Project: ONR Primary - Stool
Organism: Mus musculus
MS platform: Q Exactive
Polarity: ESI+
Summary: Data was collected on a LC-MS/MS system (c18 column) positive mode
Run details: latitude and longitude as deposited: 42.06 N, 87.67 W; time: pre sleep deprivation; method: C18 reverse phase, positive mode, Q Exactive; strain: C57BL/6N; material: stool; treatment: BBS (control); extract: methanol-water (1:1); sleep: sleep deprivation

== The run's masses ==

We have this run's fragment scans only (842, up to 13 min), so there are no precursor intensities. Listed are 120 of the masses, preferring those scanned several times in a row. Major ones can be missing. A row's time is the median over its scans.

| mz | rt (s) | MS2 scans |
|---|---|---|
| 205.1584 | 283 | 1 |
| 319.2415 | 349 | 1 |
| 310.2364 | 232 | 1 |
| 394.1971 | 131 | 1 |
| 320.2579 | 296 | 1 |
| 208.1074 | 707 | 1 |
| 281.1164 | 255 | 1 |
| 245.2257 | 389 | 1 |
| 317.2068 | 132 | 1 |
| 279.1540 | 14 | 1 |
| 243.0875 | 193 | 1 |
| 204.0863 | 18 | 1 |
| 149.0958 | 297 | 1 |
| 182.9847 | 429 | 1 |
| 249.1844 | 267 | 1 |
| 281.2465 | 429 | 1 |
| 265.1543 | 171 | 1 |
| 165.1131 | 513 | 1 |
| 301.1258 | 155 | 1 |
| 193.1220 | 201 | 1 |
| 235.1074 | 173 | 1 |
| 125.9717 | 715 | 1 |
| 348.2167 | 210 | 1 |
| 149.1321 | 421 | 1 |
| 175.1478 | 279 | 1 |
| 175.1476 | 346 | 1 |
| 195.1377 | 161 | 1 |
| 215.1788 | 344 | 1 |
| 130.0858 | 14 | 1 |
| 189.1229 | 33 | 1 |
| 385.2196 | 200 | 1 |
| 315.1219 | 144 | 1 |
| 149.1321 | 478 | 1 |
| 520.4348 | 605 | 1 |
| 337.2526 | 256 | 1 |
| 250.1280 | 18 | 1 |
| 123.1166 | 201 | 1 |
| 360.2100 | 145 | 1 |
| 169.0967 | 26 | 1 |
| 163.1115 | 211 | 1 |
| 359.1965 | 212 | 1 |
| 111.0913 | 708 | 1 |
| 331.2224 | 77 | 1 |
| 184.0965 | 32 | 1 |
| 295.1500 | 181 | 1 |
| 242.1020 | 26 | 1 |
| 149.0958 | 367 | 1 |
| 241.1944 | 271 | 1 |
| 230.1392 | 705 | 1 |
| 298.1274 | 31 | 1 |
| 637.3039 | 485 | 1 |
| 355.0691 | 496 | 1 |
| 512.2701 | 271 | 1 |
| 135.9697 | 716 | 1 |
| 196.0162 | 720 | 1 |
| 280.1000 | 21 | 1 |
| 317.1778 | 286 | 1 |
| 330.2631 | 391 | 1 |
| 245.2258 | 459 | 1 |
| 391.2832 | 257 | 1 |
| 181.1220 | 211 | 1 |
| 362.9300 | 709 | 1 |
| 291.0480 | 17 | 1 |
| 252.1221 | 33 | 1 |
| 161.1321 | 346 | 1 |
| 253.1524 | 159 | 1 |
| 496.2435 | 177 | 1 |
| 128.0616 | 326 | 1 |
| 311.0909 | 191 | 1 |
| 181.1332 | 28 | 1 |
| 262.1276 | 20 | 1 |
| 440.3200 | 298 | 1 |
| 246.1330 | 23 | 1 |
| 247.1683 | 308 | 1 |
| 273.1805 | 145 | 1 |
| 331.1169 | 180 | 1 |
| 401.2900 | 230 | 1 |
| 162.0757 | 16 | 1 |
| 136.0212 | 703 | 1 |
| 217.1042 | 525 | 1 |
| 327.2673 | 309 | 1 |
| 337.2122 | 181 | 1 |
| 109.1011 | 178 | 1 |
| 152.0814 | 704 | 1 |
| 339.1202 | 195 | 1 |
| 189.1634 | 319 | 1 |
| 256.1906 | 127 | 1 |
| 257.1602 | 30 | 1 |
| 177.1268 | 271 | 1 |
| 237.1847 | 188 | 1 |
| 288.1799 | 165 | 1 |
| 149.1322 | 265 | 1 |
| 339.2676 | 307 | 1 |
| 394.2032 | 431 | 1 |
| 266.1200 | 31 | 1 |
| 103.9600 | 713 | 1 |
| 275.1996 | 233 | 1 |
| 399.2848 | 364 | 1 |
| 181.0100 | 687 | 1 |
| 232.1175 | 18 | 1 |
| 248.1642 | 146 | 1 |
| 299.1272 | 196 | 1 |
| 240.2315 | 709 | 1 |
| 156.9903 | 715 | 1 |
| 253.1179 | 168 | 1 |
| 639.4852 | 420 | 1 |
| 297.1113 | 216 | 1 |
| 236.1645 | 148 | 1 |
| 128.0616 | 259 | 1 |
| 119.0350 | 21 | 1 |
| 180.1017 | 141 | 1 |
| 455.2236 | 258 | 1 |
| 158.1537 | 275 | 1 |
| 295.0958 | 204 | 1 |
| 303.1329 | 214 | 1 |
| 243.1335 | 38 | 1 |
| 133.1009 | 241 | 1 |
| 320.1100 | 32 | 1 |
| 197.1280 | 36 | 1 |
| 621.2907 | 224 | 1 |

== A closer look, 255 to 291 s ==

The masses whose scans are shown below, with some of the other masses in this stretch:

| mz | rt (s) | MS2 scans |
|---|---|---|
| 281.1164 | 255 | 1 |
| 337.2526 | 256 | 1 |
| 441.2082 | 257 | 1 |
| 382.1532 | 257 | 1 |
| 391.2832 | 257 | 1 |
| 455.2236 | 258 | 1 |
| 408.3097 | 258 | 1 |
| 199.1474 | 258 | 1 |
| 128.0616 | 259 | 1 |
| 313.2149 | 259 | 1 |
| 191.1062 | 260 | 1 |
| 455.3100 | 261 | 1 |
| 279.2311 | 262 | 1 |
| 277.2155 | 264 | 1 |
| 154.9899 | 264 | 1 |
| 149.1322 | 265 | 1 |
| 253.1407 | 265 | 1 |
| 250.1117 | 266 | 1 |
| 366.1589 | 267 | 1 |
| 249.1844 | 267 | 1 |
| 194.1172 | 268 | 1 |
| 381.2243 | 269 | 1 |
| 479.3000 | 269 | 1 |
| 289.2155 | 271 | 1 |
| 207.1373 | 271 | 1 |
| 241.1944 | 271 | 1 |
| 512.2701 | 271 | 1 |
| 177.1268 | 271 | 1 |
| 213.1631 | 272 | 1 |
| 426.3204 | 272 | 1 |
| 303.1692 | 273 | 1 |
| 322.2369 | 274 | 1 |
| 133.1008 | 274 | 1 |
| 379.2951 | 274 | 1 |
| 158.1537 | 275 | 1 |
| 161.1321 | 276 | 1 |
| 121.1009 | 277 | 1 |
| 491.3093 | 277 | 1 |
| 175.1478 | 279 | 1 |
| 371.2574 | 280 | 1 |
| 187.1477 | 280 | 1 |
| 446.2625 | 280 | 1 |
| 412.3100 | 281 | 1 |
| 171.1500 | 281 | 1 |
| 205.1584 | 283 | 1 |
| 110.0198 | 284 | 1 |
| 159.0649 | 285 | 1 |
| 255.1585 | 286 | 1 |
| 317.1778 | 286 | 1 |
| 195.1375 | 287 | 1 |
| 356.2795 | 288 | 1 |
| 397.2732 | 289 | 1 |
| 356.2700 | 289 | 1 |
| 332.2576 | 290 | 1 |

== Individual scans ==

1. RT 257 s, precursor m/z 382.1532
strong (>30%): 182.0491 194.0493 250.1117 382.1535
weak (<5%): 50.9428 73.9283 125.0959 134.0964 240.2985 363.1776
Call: Likely CSc1nc(NCC=C(C)C)c2ncn(C3OC(CO)C(O)C3O)c2n1 (C16H23N5O4S, [M+H]+). Confidence 0.76. Likely class: Purine nucleosides.
Annotated peaks:
- m/z 125.0959 C8H13O+
- m/z 182.0491 C6H8N5S+
- m/z 194.0493 C7H8N5S+
- m/z 250.1117 C11H16N5S+ from *n1cnc2c(NCC=C(C)C)nc(SC)nc21
- m/z 382.1535 C16H24N5O4S+ (precursor)
Ranked candidates for C16H23N5O4S [M+H]+:
- CSc1nc(NCC=C(C)C)c2ncn(C3OC(CO)C(O)C3O)c2n1, p=0.76
- none of these, p=0.24

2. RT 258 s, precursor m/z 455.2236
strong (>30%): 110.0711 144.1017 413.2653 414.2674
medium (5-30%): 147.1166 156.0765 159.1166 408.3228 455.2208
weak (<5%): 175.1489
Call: Low-mass fragments fit 159.1166 C12H15+, 156.0765 C6H10N3O2+, 147.1166 C11H15+, 144.1017 C7H14NO2+, 110.0711 C5H8N3+. No formula scored well. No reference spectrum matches.

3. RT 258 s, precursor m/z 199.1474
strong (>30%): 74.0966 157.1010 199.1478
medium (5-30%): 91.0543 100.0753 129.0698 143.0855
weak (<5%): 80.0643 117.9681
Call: Best ion formula, uncertain: C15H19+. Confidence 0.64.
Annotated peaks:
- m/z 91.0543 C7H7+
- m/z 129.0698 C10H9+ loss of C5H10
- m/z 143.0855 C11H11+ loss of C4H8
- m/z 157.1010 C12H13+ loss of C3H6
- m/z 199.1478 C15H19+ (precursor)

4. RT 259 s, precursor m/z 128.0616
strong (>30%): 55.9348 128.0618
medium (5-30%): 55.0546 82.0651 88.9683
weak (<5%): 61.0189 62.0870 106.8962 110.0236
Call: Likely inorganic or metal-containing ion. This scan alone may not settle the call. Confidence 0.78.

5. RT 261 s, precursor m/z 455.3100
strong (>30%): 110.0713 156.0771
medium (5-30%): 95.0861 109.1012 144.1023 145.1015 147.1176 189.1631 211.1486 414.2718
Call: Low-mass fragments fit 145.1015 C11H13+, 144.1023 C7H14NO2+, 110.0713 C5H8N3+, 109.1012 C8H13+. No formula scored well. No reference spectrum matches.

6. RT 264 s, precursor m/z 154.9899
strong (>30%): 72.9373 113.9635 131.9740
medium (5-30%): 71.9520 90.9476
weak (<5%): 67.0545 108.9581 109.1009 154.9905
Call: Likely inorganic or metal-containing ion. Confidence 0.80.

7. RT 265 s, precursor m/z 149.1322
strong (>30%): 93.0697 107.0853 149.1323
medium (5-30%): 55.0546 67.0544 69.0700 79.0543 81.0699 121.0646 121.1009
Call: Composition C11H17+; not identified further. Confidence 1.00.
Annotated peaks:
- m/z 55.0546 C4H7+ loss of C7H10
- m/z 67.0544 C5H7+ loss of C6H10
- m/z 69.0700 C5H9+ loss of C6H8
- m/z 79.0543 C6H7+ loss of C5H10
- m/z 81.0699 C6H9+ loss of C5H8
- m/z 93.0697 C7H9+ loss of C4H8
- m/z 107.0853 C8H11+ loss of C3H6
- m/z 121.1009 C9H13+ loss of C2H4
- m/z 149.1323 C11H17+ (precursor)

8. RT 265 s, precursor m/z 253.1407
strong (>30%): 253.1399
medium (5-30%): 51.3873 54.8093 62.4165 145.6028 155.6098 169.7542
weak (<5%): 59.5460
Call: Best ion formula, uncertain: C12H22NaO4+. This scan alone may not settle the call.

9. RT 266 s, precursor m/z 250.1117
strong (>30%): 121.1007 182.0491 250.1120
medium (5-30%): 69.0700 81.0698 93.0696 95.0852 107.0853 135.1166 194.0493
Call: C11H16N5S+; most likely C11H15N5S as [M+H]+. No structure assigned. Confidence 0.94.
Annotated peaks:
- m/z 69.0700 C5H9+
- m/z 81.0698 C6H9+
- m/z 93.0696 C7H9+
- m/z 95.0852 C7H11+
- m/z 107.0853 C8H11+
- m/z 182.0491 C6H8N5S+ loss of C5H8
- m/z 194.0493 C7H8N5S+ loss of C4H8
- m/z 250.1120 C11H16N5S+ (precursor)
Ranked candidates for C11H15N5S [M+H]+:
- N-(3-methylbut-2-enyl)-2-methylsulfanyl-7H-purin-6-amine, CSc1nc(NCC=C(C)C)c2[nH]cnc2n1, p=0.52
- none of these, p=0.48

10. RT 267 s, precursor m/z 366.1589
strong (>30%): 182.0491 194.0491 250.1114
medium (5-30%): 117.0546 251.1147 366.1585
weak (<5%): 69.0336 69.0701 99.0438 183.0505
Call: C16H24N5O3S+; most likely C16H23N5O3S as [M+H]+. No structure assigned. Confidence 0.95. Likely class: Purine nucleosides.
Annotated peaks:
- m/z 99.0438 C5H7O2+
- m/z 117.0546 C5H9O3+
- m/z 182.0491 C6H8N5S+
- m/z 194.0491 C7H8N5S+
- m/z 250.1114 C11H16N5S+
- m/z 366.1585 C16H24N5O3S+ (precursor)
Ranked candidates for C16H23N5O3S [M+H]+:
- CSc1nc(NCC=C(C)C)c2ncn(C3CC(O)C(CO)O3)c2n1 (in silico), p=0.19
- none of these, p=0.81

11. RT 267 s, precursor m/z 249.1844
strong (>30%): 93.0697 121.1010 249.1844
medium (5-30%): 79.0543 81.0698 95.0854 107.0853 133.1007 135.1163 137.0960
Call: Composition C16H25O2+; not identified further. Confidence 1.00.
Annotated peaks:
- m/z 79.0543 C6H7+
- m/z 81.0698 C6H9+
- m/z 93.0697 C7H9+
- m/z 95.0854 C7H11+
- m/z 107.0853 C8H11+
- m/z 121.1010 C9H13+
- m/z 133.1007 C10H13+
- m/z 135.1163 C10H15+
- m/z 137.0960 C9H13O+
- m/z 249.1844 C16H25O2+ (precursor)

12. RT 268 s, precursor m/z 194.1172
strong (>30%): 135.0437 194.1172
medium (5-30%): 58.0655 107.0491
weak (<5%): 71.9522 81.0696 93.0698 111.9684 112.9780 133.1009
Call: Tentatively (4-carboxyphenyl)methyl-trimethylazanium, C[N+](C)(C)Cc1ccc(C(=O)O)cc1 or a related isomer (C11H16NO2, [M]+). Confidence 0.52.
Annotated peaks:
- m/z 58.0655 C3H8N+
- m/z 107.0491 C7H7O+ loss of C4H9NO
- m/z 135.0437 C8H7O2+ loss of C3H9N
- m/z 194.1172 C11H16NO2+ (precursor)
Ranked candidates for C11H16NO2 [M]+:
- (4-carboxyphenyl)methyl-trimethylazanium, C[N+](C)(C)Cc1ccc(C(=O)O)cc1, p=0.50
- (3-carboxyphenyl)methyl-trimethylazanium, C[N+](C)(C)Cc1cccc(C(=O)O)c1, p=0.06
- none of these, p=0.44

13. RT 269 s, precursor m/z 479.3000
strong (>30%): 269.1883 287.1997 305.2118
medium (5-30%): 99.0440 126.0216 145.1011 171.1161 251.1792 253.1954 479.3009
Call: C27H43O7+; most likely C27H42O7 as [M+H]+. No structure assigned. Confidence 0.94.
Annotated peaks:
- m/z 99.0440 C5H7O2+
- m/z 145.1011 C11H13+
- m/z 171.1161 C13H15+
- m/z 251.1792 C19H23+
- m/z 253.1954 C19H25+
- m/z 287.1997 C19H27O2+
- m/z 305.2118 C19H29O3+
- m/z 479.3009 C27H43O7+ (precursor)

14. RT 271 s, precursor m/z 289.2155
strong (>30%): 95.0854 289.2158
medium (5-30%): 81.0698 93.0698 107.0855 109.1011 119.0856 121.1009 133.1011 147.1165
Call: Composition C19H29O2+; not identified further. Confidence 1.00.
Annotated peaks:
- m/z 81.0698 C6H9+
- m/z 93.0698 C7H9+
- m/z 95.0854 C7H11+
- m/z 107.0855 C8H11+
- m/z 109.1011 C8H13+
- m/z 119.0856 C9H11+
- m/z 121.1009 C9H13+
- m/z 133.1011 C10H13+
- m/z 147.1165 C11H15+
- m/z 289.2158 C19H29O2+ (precursor)

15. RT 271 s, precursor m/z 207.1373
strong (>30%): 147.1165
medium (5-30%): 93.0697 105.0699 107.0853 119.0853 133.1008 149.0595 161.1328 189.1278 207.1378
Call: Composition C13H19O2+; not identified further. Confidence 1.00.
Annotated peaks:
- m/z 93.0697 C7H9+
- m/z 105.0699 C8H9+
- m/z 107.0853 C8H11+
- m/z 119.0853 C9H11+ loss of C4H8O2
- m/z 133.1008 C10H13+ loss of C3H6O2
- m/z 147.1165 C11H15+ loss of C2H4O2
- m/z 149.0595 C9H9O2+ loss of C4H10
- m/z 161.1328 C12H17+ loss of CH2O2
- m/z 189.1278 C13H17O+ loss of H2O
- m/z 207.1378 C13H19O2+ (precursor)

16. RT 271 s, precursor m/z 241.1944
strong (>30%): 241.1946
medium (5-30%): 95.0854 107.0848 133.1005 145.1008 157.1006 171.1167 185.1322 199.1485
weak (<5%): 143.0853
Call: Tentatively 19 norandrosterone, CC12CCC3C4CCC(O)CC4CCC3C1CCC2=O (C18H28O2, [M+H-2H2O]+). Confidence 0.57.
Annotated peaks:
- m/z 95.0854 C7H11+
- m/z 107.0848 C8H11+
- m/z 133.1005 C10H13+
- m/z 143.0853 C11H11+ loss of C7H14
- m/z 145.1008 C11H13+ loss of C7H12
- m/z 157.1006 C12H13+ loss of C6H12
- m/z 171.1167 C13H15+ loss of C5H10
- m/z 185.1322 C14H17+ loss of C4H8
- m/z 199.1485 C15H19+ loss of C3H6
- m/z 241.1946 C18H25+ (precursor)
Ranked candidates for C18H28O2 [M+H-2H2O]+:
- 19 norandrosterone, CC12CCC3C4CCC(O)CC4CCC3C1CCC2=O, p=0.57
- none of these, p=0.43

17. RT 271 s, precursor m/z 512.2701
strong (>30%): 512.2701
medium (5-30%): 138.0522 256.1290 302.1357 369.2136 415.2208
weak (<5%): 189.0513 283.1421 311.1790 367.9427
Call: C26H39N3NaO6+; most likely C26H39N3O6 as [M+Na]+. No structure assigned. Confidence 0.94.
Annotated peaks:
- m/z 138.0522 C5H9NNaO2+
- m/z 189.0513 C9H10NaO3+
- m/z 256.1290 C11H18N3O4+
- m/z 283.1421 C15H20N2NaO2+
- m/z 302.1357 C15H21NNaO4+
- m/z 311.1790 C24H23+
- m/z 369.2136 C20H30N2NaO3+
- m/z 512.2701 C26H39N3NaO6+ (precursor)

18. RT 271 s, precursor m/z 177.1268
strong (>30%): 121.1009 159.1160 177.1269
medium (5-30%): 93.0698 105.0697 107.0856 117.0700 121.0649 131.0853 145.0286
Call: Composition C12H17O+; not identified further. Confidence 1.00.
Annotated peaks:
- m/z 93.0698 C7H9+ loss of C5H8O
- m/z 105.0697 C8H9+ loss of C4H8O
- m/z 107.0856 C8H11+ loss of C4H6O
- m/z 117.0700 C9H9+ loss of C3H8O
- m/z 121.0649 C8H9O+ loss of C4H8
- m/z 121.1009 C9H13+ loss of C3H4O
- m/z 131.0853 C10H11+ loss of C2H6O
- m/z 159.1160 C12H15+ loss of H2O
- m/z 177.1269 C12H17O+ (precursor)

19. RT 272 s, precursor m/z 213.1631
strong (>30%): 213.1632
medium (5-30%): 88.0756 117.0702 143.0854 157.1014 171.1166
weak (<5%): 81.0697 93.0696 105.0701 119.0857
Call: Composition C16H21+; not identified further. Confidence 1.00.
Annotated peaks:
- m/z 81.0697 C6H9+
- m/z 93.0696 C7H9+
- m/z 105.0701 C8H9+
- m/z 117.0702 C9H9+ loss of C7H12
- m/z 119.0857 C9H11+ loss of C7H10
- m/z 143.0854 C11H11+ loss of C5H10
- m/z 157.1014 C12H13+ loss of C4H8
- m/z 171.1166 C13H15+ loss of C3H6
- m/z 213.1632 C16H21+ (precursor)
Ranked candidates for C16H22O [M+H-H2O]+:
- 1,4a-dimethyl-2,3,4,9,10,10a-hexahydrophenanthren-1-ol, CC1(O)CCCC2(C)c3ccccc3CCC12, p=0.13
- 1,1,4a-trimethyl-3,4,9,9a-tetrahydro-2H-fluoren-9-ol, CC1(C)CCCC2(C)c3ccccc3C(O)C12, p=0.07
- 2,4a-dimethyl-1,3,4,9,10,10a-hexahydrophenanthren-2-ol, CC1(O)CCC2(C)c3ccccc3CCC2C1, p=0.05
- none of these, p=0.75

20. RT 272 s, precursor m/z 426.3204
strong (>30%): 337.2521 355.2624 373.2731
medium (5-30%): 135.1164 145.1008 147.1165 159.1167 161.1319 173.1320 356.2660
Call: Level 3: C24H40O5 | [M+NH4]+ | cholic acid or isomer | CC(CCC(=O)O)C1CCC2C3C(O)CC4CC(O)CCC4(C)C3CC(O)C12C.
Annotated peaks:
- m/z 135.1164 C10H15+
- m/z 145.1008 C11H13+
- m/z 147.1165 C11H15+
- m/z 159.1167 C12H15+
- m/z 161.1319 C12H17+
- m/z 173.1320 C13H17+
- m/z 337.2521 C24H33O+
- m/z 355.2624 C24H35O2+
- m/z 373.2731 C24H37O3+ loss of 2 H2O + NH3

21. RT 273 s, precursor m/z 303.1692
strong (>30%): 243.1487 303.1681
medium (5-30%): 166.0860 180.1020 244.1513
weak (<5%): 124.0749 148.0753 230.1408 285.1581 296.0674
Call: Tentatively CCC1=C(C)C(=O)NC1=Cc1[nH]c(C)c(CCC(=O)O)c1C or a related isomer (C17H22N2O3, [M+H]+). Confidence 0.52.
Annotated peaks:
- m/z 166.0860 C9H12NO2+
- m/z 180.1020 C10H14NO2+
- m/z 243.1487 C15H19N2O+ loss of C2H4O2
- m/z 303.1681 C17H23N2O3+ (precursor)
Ranked candidates for C17H22N2O3 [M+H]+:
- CCC1=C(C)C(=O)NC1=Cc1[nH]c(C)c(CCC(=O)O)c1C, p=0.29
- CCC1=C(CC)C(=Cc2[nH]cc(CCC(=O)O)c2C)NC1=O, p=0.05
- CCC1=C(C)C(=O)NC1=Cc1cc(C)c(CCCC(=O)O)[nH]1, p=0.04
- none of these, p=0.62

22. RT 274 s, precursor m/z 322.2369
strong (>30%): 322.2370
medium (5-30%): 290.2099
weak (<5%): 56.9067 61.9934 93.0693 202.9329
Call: C19H32NO3+; most likely C19H31NO3 as [M+H]+. No structure assigned. Confidence 0.72.
Annotated peaks:
- m/z 93.0693 C7H9+
- m/z 290.2099 C18H28NO2+ loss of CH4O
- m/z 322.2370 C19H32NO3+ (precursor)
Ranked candidates for C19H31NO3 [M+H]+:
- 13-O-methylviriditin, CCCCC(C=C(C)C=CC=CC(=O)N1CCCC1CO)OC, p=0.12
- methyl 12-(4-hydroxyanilino)dodecanoate, COC(=O)CCCCCCCCCCCNc1ccc(O)cc1, p=0.09
- none of these, p=0.79

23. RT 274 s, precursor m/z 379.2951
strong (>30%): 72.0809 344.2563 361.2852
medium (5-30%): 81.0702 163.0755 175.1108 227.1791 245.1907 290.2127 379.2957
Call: C22H39N2O3+; most likely C22H38N2O3 as [M+H]+. No structure assigned. Confidence 0.89.
Annotated peaks:
- m/z 72.0809 C4H10N+
- m/z 81.0702 C6H9+
- m/z 163.0755 C10H11O2+
- m/z 175.1108 C12H15O+
- m/z 361.2852 C22H37N2O2+ loss of H2O
- m/z 379.2957 C22H39N2O3+ (precursor)

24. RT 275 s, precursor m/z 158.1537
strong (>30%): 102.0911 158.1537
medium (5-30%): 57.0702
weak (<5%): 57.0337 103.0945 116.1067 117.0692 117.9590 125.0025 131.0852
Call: C9H20NO+; most likely C9H19NO as [M+H]+. No structure assigned. Confidence 0.98.
Annotated peaks:
- m/z 57.0702 C4H9+
- m/z 102.0911 C5H12NO+ loss of C4H8
- m/z 158.1537 C9H20NO+ (precursor)

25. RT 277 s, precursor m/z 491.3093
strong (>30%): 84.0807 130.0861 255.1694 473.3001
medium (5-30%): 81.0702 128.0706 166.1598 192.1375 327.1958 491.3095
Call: Best ion formula, uncertain: C27H43N2O6+. Confidence 0.77.
Annotated peaks:
- m/z 81.0702 C6H9+
- m/z 84.0807 C5H10N+
- m/z 128.0706 C6H10NO2+
- m/z 130.0861 C6H12NO2+
- m/z 192.1375 C12H18NO+
- m/z 255.1694 C13H23N2O3+
- m/z 327.1958 C21H27O3+
- m/z 473.3001 C27H41N2O5+ loss of H2O
- m/z 491.3095 C27H43N2O6+ (precursor)

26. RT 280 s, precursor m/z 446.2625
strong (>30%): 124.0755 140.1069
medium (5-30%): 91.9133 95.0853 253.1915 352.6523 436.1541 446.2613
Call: Low-mass fragments fit 140.1069 C8H14NO+, 124.0755 C7H10NO+, 95.0853 C7H11+. Candidate ion formulas, none certain: C20H42NNaO6P+, score 0.26. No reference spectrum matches.

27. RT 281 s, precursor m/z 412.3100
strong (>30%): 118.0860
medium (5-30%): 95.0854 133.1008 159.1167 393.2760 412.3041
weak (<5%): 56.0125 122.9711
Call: Low-mass fragments fit 159.1167 C12H15+, 133.1008 C10H13+, 118.0860 C5H12NO2+, 95.0854 C7H11+. No formula scored well. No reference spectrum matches.

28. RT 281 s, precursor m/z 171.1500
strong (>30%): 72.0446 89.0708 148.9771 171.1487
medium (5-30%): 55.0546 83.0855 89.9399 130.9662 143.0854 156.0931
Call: Low-mass fragments fit 89.0708 C3H9N2O+, 83.0855 C6H11+, 72.0446 C3H6NO+, 55.0546 C4H7+. No formula scored well. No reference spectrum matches.

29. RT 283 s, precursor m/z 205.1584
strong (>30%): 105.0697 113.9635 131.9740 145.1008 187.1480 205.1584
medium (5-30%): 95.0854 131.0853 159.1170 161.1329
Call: Composition C14H21O+; not identified further. Confidence 0.99.
Annotated peaks:
- m/z 95.0854 C7H11+
- m/z 105.0697 C8H9+
- m/z 131.0853 C10H11+ loss of C4H10O
- m/z 145.1008 C11H13+ loss of C3H8O
- m/z 159.1170 C12H15+ loss of C2H6O
- m/z 161.1329 C12H17+ loss of C2H4O
- m/z 187.1480 C14H19+ loss of H2O
- m/z 205.1584 C14H21O+ (precursor)
Ranked candidates for C14H20O [M+H]+:
- 2-Benzylidene-1-heptanol, CCCCCC(=Cc1ccccc1)CO, p=0.12
- none of these, p=0.88

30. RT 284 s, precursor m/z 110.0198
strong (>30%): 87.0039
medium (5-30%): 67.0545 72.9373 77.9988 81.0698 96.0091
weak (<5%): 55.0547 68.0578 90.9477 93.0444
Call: No formula scored well. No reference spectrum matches.

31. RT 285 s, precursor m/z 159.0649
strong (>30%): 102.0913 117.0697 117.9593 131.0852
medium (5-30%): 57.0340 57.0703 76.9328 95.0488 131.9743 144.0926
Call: Likely inorganic or metal-containing ion. This scan alone may not settle the call. Confidence 0.78.

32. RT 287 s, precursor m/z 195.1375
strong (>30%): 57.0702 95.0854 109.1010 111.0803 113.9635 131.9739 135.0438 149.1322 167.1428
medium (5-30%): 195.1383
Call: C12H19O2+; most likely C12H18O2 as [M+H]+. No structure assigned. Confidence 0.73.
Annotated peaks:
- m/z 57.0702 C4H9+
- m/z 95.0854 C7H11+
- m/z 109.1010 C8H13+ loss of C4H6O2
- m/z 111.0803 C7H11O+ loss of C5H8O
- m/z 149.1322 C11H17+ loss of CH2O2
- m/z 167.1428 C11H19O+ loss of CO
- m/z 195.1383 C12H19O2+ (precursor)

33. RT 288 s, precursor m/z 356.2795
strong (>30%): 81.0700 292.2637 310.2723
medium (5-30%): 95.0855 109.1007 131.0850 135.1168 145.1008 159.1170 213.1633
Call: C20H38NO4+; most likely C20H37NO4 as [M+H]+. No structure assigned. This scan alone may not settle the call. Confidence 0.81.
Annotated peaks:
- m/z 81.0700 C6H9+
- m/z 95.0855 C7H11+
- m/z 109.1007 C8H13+
- m/z 131.0850 C10H11+
- m/z 135.1168 C10H15+
- m/z 145.1008 C11H13+
- m/z 159.1170 C12H15+
- m/z 292.2637 C19H34NO+ loss of CH2O2 + H2O
- m/z 310.2723 C19H36NO2+ loss of CH2O2
Ranked candidates for C20H37NO4 [M+H]+:
- NC(CCCCCCCCC=CCCCCCCCC(=O)O)C(=O)O (in silico), p=0.12
- 18-(carboxymethylamino)octadec-9-enoic acid, O=C(O)CCCCCCCC=CCCCCCCCCNCC(=O)O, p=0.09
- none of these, p=0.79

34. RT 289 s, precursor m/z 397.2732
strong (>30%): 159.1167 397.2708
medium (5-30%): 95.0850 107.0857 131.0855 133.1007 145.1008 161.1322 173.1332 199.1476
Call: Best ion formula, uncertain: C26H37O3+. Confidence 0.58.
Annotated peaks:
- m/z 95.0850 C7H11+
- m/z 107.0857 C8H11+
- m/z 131.0855 C10H11+
- m/z 133.1007 C10H13+
- m/z 145.1008 C11H13+
- m/z 159.1167 C12H15+
- m/z 161.1322 C12H17+
- m/z 199.1476 C15H19+
- m/z 397.2708 C26H37O3+ (precursor)

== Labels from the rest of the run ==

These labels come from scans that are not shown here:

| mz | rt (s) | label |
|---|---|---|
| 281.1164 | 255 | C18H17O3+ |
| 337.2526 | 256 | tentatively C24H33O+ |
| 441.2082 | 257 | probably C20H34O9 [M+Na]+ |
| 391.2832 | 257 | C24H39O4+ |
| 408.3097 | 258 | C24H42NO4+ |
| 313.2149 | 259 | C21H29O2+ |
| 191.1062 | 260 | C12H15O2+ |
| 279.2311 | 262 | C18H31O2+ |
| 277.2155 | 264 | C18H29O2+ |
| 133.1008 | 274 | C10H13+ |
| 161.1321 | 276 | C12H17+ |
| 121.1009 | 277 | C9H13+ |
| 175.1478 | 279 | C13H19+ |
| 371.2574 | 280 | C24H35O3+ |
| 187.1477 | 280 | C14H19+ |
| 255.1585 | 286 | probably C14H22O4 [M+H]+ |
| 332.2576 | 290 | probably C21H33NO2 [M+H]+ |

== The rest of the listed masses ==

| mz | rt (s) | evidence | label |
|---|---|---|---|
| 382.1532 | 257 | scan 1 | likely CSc1nc(NCC=C(C)C)c2ncn(C3OC(CO)C(O)C3O)c2n1, C16H23N5O4S [M+H]+ |
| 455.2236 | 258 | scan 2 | no label |
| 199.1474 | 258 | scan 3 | tentatively C15H19+ |
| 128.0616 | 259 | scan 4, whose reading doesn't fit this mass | no label |
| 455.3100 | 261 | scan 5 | no label |
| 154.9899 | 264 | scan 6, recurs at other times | probably an inorganic or metal-containing ion (perhaps background, or a peak's tail) |
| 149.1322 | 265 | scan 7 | C11H17+ |
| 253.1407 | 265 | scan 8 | tentatively C12H22NaO4+ |
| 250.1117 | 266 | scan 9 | probably C11H15N5S [M+H]+ |
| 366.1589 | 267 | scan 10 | probably C16H23N5O3S [M+H]+ |
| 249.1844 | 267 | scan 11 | C16H25O2+ |
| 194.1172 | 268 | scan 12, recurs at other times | tentatively (4-carboxyphenyl)methyl-trimethylazanium or an isomer, C11H16NO2 [M]+, usually a lab contaminant (perhaps background, or a peak's tail) |
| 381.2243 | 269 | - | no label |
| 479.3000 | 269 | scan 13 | probably C27H42O7 [M+H]+ |
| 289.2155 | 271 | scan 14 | C19H29O2+ |
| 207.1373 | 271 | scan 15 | C13H19O2+ |
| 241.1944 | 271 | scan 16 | tentatively 19 norandrosterone, C18H28O2 [M+H-2H2O]+ |
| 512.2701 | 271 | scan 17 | probably C26H39N3O6 [M+Na]+ |
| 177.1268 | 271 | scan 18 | C12H17O+ |
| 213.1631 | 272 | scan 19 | C16H21+ |
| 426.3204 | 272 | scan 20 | tentatively cholic acid or an isomer, C24H40O5 [M+NH4]+ |
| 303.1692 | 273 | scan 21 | tentatively CCC1=C(C)C(=O)NC1=Cc1[nH]c(C)c(CCC(=O)O)c1C or an isomer, C17H22N2O3 [M+H]+ |
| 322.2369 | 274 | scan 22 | probably C19H31NO3 [M+H]+ |
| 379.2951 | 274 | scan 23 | probably C22H38N2O3 [M+H]+ |
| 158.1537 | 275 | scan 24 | probably C9H19NO [M+H]+ |
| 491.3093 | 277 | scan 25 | tentatively C27H43N2O6+ |
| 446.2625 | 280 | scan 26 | no label |
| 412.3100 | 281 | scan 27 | no label |
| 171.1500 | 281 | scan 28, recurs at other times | no label (perhaps background, or a peak's tail) |
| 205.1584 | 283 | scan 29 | C14H21O+ |
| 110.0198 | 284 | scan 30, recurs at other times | no label (perhaps background, or a peak's tail) |
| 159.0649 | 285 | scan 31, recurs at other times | probably an inorganic or metal-containing ion (perhaps background, or a peak's tail) |
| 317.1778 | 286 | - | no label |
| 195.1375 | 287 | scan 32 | probably C12H18O2 [M+H]+ |
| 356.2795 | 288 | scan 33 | probably C20H37NO4 [M+H]+ |
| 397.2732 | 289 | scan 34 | tentatively C26H37O3+ |
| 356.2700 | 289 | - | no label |